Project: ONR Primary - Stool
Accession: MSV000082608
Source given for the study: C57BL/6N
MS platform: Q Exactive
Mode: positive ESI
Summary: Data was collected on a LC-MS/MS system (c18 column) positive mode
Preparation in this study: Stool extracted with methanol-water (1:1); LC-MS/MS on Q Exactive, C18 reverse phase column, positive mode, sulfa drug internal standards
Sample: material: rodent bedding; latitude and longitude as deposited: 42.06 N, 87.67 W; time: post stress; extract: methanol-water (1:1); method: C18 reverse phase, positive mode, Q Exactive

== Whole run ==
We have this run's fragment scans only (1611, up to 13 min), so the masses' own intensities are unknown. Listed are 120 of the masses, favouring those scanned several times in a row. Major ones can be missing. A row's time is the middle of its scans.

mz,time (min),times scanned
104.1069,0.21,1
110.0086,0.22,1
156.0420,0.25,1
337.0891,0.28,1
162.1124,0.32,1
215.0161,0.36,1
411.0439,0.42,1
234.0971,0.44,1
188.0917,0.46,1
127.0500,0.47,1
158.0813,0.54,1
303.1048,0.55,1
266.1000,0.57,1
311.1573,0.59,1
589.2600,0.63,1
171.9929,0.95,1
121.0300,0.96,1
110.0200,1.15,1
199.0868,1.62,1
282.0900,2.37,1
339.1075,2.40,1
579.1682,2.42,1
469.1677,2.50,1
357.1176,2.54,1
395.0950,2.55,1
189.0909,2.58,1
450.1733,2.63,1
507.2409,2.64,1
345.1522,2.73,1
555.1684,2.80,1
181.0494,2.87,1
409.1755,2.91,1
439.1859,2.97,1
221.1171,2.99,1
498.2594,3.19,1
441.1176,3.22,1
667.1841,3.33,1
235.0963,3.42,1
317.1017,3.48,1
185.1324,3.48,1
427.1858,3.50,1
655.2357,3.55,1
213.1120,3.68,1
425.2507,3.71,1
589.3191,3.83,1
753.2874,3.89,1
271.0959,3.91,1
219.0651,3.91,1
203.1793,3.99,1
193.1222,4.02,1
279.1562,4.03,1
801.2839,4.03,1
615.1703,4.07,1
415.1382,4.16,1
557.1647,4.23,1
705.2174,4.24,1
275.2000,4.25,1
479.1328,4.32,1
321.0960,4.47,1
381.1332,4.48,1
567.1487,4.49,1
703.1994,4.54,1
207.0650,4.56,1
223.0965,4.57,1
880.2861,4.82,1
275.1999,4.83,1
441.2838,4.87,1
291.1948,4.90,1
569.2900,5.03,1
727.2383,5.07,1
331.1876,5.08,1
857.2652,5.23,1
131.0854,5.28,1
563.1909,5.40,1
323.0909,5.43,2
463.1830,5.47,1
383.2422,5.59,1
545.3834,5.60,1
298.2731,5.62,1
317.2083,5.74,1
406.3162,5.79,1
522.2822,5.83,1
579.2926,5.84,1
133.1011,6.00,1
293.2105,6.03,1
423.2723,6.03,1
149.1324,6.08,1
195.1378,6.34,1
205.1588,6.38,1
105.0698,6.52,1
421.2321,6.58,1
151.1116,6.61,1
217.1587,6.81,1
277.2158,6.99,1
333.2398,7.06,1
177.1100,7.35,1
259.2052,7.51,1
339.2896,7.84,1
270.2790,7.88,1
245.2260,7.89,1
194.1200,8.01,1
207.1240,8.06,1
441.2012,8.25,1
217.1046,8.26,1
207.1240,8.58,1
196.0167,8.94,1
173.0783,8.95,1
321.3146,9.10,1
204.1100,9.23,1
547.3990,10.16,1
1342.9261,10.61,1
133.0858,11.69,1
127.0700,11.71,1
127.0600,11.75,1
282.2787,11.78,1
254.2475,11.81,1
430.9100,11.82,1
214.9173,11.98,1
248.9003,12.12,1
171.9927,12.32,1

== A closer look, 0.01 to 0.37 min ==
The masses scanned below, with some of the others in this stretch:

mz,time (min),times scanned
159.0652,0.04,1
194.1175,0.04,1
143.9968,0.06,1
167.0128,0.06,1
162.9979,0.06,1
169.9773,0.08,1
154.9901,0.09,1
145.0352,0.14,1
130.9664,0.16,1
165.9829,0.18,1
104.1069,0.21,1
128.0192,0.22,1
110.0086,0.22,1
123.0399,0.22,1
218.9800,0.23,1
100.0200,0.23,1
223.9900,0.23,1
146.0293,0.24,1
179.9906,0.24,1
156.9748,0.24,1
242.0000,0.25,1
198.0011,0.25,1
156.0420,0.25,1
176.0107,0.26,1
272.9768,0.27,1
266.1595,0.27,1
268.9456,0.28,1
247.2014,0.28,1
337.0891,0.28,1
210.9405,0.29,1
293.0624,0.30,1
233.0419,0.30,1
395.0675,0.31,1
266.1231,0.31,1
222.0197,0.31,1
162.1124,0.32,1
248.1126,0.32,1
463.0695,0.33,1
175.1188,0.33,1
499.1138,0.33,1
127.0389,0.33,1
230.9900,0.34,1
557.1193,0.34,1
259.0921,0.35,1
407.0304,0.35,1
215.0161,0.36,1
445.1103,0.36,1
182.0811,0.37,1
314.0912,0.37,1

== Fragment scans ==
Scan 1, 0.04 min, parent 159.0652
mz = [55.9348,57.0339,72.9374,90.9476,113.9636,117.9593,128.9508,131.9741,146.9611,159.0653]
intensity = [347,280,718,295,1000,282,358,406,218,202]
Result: Likely inorganic or metal-containing ion. This scan alone may not settle the call. (p = 0.78)

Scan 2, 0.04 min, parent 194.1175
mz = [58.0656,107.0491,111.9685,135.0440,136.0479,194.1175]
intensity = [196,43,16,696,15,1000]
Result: Tentatively (4-carboxyphenyl)methyl-trimethylazanium, C[N+](C)(C)Cc1ccc(C(=O)O)cc1 or a related isomer (C11H16NO2, [M]+). (p = 0.52).
Assigned peaks: 58.0656 = C3H8N+; 107.0491 = C7H7O+ (C4H9NO lost); 135.0440 = C8H7O2+ (C3H9N lost); 194.1175 = C11H16NO2+ (precursor)
Structure candidates for C11H16NO2 [M]+, most likely first: 0.35 (4-carboxyphenyl)methyl-trimethylazanium, C[N+](C)(C)Cc1ccc(C(=O)O)cc1; 0.06 (3-carboxyphenyl)methyl-trimethylazanium, C[N+](C)(C)Cc1cccc(C(=O)O)c1; 0.59 none of these

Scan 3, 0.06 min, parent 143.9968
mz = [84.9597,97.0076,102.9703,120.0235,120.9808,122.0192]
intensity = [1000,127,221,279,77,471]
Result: Likely inorganic or metal-containing ion. This scan alone may not settle the call. (p = 0.78)

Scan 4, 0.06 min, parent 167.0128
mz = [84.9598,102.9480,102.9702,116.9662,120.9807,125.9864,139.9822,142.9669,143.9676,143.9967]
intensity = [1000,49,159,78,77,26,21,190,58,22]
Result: Likely inorganic or metal-containing ion. (p = 0.80)

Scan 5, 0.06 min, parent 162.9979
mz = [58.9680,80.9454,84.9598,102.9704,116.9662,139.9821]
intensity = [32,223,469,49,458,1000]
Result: Likely inorganic or metal-containing ion. (p = 0.80)

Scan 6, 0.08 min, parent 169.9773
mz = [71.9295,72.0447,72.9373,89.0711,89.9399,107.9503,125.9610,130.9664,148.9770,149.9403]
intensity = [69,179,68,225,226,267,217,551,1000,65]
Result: Likely inorganic or metal-containing ion. (p = 0.80)

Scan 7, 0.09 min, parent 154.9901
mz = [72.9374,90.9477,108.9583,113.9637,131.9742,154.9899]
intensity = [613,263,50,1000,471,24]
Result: Likely inorganic or metal-containing ion. (p = 0.80)

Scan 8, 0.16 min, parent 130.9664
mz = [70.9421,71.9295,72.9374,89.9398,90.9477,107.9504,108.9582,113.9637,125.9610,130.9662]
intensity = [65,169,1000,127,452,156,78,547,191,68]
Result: Likely inorganic or metal-containing ion. (p = 0.80)

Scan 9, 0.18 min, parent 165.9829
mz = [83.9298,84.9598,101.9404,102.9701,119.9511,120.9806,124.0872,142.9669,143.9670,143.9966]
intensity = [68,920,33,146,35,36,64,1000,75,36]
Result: Likely inorganic or metal-containing ion. (p = 0.80)

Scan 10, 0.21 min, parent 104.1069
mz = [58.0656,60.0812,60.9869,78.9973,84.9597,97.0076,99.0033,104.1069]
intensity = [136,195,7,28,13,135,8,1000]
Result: [M]+ of C5H14NO; best candidate, uncertain: Choline, C[N+](C)(C)CCO. (p = 0.52). Likely class: Organonitrogen compounds.
Assigned peaks: 58.0656 = C3H8N+ (C2H6O lost); 60.0812 = C3H10N+ (C2H4O lost); 104.1069 = C5H14NO+ (precursor)
Structure candidates for C5H14NO [M]+, most likely first: 0.52 Choline, C[N+](C)(C)CCO; 0.48 none of these

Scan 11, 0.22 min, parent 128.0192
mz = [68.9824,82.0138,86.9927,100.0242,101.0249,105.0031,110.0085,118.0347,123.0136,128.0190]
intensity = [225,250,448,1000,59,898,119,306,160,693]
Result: Likely magnesium adduct ion: MgC3H6NO3+. (p = 0.73)

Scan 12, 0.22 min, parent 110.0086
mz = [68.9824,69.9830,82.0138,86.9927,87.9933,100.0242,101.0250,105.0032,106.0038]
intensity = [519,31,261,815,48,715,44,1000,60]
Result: Likely magnesium adduct ion: MgC3H4NO2+. (p = 0.96)

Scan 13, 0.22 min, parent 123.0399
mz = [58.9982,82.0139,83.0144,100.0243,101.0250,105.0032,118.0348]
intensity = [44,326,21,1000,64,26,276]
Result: Likely magnesium adduct ion: MgC4H7N2O+. (p = 0.89)

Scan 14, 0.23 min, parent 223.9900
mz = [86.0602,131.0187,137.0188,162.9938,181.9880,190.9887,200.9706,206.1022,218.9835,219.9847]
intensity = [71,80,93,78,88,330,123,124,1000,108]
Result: Likely metal adduct ion. (p = 0.58)

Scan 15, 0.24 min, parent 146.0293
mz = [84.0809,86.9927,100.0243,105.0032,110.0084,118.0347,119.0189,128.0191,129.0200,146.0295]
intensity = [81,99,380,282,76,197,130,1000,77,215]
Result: Likely magnesium adduct ion: MgC3H8NO4+. (p = 0.95)

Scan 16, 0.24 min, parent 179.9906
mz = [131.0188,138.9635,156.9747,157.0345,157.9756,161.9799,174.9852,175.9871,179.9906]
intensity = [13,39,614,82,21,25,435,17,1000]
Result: Likely inorganic or metal-containing ion. (p = 0.80)

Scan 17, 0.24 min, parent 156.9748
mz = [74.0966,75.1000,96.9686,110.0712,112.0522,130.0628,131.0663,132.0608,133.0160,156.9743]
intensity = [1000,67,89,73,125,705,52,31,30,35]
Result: No formula scored well. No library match.

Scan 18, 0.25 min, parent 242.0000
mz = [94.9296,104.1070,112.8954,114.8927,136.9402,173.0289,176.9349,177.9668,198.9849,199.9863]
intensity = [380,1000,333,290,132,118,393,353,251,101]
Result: Likely inorganic or metal-containing ion. (p = 0.80)

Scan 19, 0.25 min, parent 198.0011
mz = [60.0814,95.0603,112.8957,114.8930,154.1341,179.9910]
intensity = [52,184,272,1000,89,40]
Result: No formula scored well. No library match.

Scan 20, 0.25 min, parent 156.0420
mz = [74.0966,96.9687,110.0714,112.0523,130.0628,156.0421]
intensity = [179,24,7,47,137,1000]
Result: Likely inorganic or metal-containing ion. This scan alone may not settle the call. (p = 0.78)

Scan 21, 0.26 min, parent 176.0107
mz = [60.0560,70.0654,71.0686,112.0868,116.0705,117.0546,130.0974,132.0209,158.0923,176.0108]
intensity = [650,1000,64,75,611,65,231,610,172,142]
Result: Precursor loses CO2 to 132.0209. No formula scored well. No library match.

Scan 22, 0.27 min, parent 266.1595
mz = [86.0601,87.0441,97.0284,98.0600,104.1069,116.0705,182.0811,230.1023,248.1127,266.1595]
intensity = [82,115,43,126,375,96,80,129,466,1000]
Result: Ion formula C11H24NO6+; adduct and structure open. (p = 0.99). Likely class: Organooxygen compounds.
Assigned peaks: 86.0601 = C4H8NO+; 87.0441 = C4H7O2+; 97.0284 = C5H5O2+; 98.0600 = C5H8NO+; 104.1069 = C5H14NO+; 116.0705 = C5H10NO2+; 182.0811 = C9H12NO3+; 266.1595 = C11H24NO6+ (precursor)

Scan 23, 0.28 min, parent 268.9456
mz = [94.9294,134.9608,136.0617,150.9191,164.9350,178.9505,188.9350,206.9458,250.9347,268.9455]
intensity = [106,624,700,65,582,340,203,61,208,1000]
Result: Likely inorganic or metal-containing ion. (p = 0.80)

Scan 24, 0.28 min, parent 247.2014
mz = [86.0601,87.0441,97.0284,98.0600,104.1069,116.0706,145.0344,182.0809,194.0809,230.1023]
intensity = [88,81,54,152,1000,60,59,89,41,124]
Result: Tentative composition C12H27N2O3+. (p = 0.69).
Assigned peaks: 86.0601 = C4H8NO+; 87.0441 = C4H7O2+; 97.0284 = C5H5O2+; 98.0600 = C5H8NO+; 104.1069 = C5H14NO+; 116.0706 = C5H10NO2+

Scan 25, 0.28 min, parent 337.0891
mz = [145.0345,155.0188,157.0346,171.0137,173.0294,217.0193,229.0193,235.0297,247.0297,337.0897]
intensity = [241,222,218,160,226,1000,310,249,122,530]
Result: Tentative formulas, best first: C9H22O11P+ 0.87. Top candidate: [M+H]+ of C9H21O11P. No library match.

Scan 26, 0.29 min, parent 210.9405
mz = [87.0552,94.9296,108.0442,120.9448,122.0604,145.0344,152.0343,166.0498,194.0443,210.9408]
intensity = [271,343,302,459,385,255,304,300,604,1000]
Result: Likely inorganic or metal-containing ion. This scan alone may not settle the call. (p = 0.78)

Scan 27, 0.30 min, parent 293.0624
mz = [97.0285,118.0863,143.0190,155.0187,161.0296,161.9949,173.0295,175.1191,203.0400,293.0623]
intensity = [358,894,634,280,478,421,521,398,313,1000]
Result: Low-mass fragments fit 97.0285 C5H5O2+. No formula scored well. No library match.

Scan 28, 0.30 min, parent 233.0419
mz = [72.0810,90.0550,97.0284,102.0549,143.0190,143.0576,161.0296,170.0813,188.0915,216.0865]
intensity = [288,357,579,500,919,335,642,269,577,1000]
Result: Low-mass fragments fit 102.0549 C4H8NO2+, 97.0284 C5H5O2+, 90.0550 C3H8NO2+, 72.0810 C4H10N+. No formula scored well. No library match.

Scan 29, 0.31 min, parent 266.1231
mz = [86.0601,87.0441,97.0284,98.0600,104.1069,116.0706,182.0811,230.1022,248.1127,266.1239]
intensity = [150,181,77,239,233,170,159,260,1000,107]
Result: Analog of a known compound (O=CC(NCC(O)C(O)CO)C(O)C(O)C(O)CO); mass difference -18.0106, -H2O. Ion formula C10H20NO7+. The link is tentative.
Assigned peaks: 86.0601 = C4H8NO+; 87.0441 = C4H7O2+; 97.0284 = C5H5O2+; 98.0600 = C5H8NO+; 116.0706 = C5H10NO2+; 182.0811 = C9H12NO3+; 230.1022 = C10H16NO5+ (2 H2O lost); 248.1127 = C10H18NO6+ (H2O lost); 266.1239 = C10H20NO7+ (precursor)

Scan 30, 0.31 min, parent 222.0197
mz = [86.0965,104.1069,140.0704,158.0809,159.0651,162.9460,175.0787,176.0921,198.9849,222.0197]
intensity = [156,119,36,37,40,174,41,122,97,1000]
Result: Tentative composition C5H13KNO4S+. This scan alone may not settle the call.

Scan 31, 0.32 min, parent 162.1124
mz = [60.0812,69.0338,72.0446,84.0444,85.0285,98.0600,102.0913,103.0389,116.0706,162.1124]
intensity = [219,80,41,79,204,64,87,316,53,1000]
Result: Ion formula C7H16NO3+; adduct and structure open. (p = 1.00).
Assigned peaks: 60.0812 = C3H10N+; 69.0338 = C4H5O+; 72.0446 = C3H6NO+ (C4H10O2 lost); 84.0444 = C4H6NO+; 85.0285 = C4H5O2+; 98.0600 = C5H8NO+; 102.0913 = C5H12NO+ (C2H4O2 lost); 103.0389 = C4H7O3+ (C3H9N lost); 116.0706 = C5H10NO2+ (C2H6O lost); 162.1124 = C7H16NO3+ (precursor)

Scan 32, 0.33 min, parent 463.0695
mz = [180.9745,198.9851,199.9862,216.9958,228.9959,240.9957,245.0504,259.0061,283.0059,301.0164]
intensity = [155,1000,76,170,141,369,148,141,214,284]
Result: Precursor loses C6H10O5 to 301.0164, C6H12O6 to 283.0059. No formula scored well. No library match.

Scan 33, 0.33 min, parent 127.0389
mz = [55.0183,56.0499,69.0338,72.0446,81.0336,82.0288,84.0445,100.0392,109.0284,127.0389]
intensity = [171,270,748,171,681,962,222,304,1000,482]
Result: Ion formula C6H7O3+; adduct and structure open. This scan alone may not settle the call. (p = 0.98).
Assigned peaks: 55.0183 = C3H3O+ (C3H4O2 lost); 69.0338 = C4H5O+ (C2H2O2 lost); 81.0336 = C5H5O+ (CH2O2 lost); 109.0284 = C6H5O2+ (H2O lost); 127.0389 = C6H7O3+ (precursor)

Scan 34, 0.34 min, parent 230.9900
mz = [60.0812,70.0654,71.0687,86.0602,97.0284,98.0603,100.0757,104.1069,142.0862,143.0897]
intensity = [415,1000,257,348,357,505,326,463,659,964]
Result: No formula scored well. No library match.

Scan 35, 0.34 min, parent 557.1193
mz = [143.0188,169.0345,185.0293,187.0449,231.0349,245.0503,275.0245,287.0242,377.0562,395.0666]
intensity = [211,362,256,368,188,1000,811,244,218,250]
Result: Precursor loses C6H10O5 to 395.0666, C6H12O6 to 377.0562. Tentative formulas, best first: C17H25N4O17+ 0.08. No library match.

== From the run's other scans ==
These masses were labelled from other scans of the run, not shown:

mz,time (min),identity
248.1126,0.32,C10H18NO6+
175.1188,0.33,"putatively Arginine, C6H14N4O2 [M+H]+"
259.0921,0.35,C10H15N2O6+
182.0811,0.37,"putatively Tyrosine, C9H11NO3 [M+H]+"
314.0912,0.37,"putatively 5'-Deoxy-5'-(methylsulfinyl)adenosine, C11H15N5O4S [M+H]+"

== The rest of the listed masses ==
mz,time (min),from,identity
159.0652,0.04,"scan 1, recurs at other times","probably an inorganic or metal-containing ion (perhaps background, or a peak's tail)"
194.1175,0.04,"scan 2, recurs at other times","tentatively (4-carboxyphenyl)methyl-trimethylazanium or an isomer, C11H16NO2 [M]+, usually a lab contaminant (perhaps background, or a peak's tail)"
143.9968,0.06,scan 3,probably an inorganic or metal-containing ion
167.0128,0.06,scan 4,probably an inorganic or metal-containing ion
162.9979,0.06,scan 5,probably an inorganic or metal-containing ion
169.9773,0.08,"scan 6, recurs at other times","probably an inorganic or metal-containing ion (perhaps background, or a peak's tail)"
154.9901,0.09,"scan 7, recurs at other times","probably an inorganic or metal-containing ion (perhaps background, or a peak's tail)"
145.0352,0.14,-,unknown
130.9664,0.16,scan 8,probably an inorganic or metal-containing ion
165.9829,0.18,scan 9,probably an inorganic or metal-containing ion
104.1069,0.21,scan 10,"tentatively Choline, C5H14NO [M]+"
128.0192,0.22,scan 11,probably a magnesium adduct ion
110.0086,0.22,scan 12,probably a magnesium adduct ion
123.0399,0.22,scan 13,probably a magnesium adduct ion
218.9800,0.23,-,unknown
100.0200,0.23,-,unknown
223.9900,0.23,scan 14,probably a metal adduct ion
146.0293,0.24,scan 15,probably a magnesium adduct ion
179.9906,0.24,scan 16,probably an inorganic or metal-containing ion
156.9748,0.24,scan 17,unknown
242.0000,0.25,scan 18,probably an inorganic or metal-containing ion
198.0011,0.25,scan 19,unknown
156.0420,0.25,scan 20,probably an inorganic or metal-containing ion
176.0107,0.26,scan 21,unknown
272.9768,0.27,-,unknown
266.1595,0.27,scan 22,C11H24NO6+
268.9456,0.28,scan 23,probably an inorganic or metal-containing ion
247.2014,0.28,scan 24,tentatively C12H27N2O3+
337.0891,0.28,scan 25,unknown
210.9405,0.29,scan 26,probably an inorganic or metal-containing ion
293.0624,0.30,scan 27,unknown
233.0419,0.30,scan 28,unknown
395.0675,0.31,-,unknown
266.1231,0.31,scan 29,C10H20NO7+
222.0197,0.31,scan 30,tentatively C5H13KNO4S+
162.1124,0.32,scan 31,C7H16NO3+
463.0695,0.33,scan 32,unknown
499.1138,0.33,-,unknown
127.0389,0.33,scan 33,probably C6H7O3+
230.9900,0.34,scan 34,unknown
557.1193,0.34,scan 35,unknown
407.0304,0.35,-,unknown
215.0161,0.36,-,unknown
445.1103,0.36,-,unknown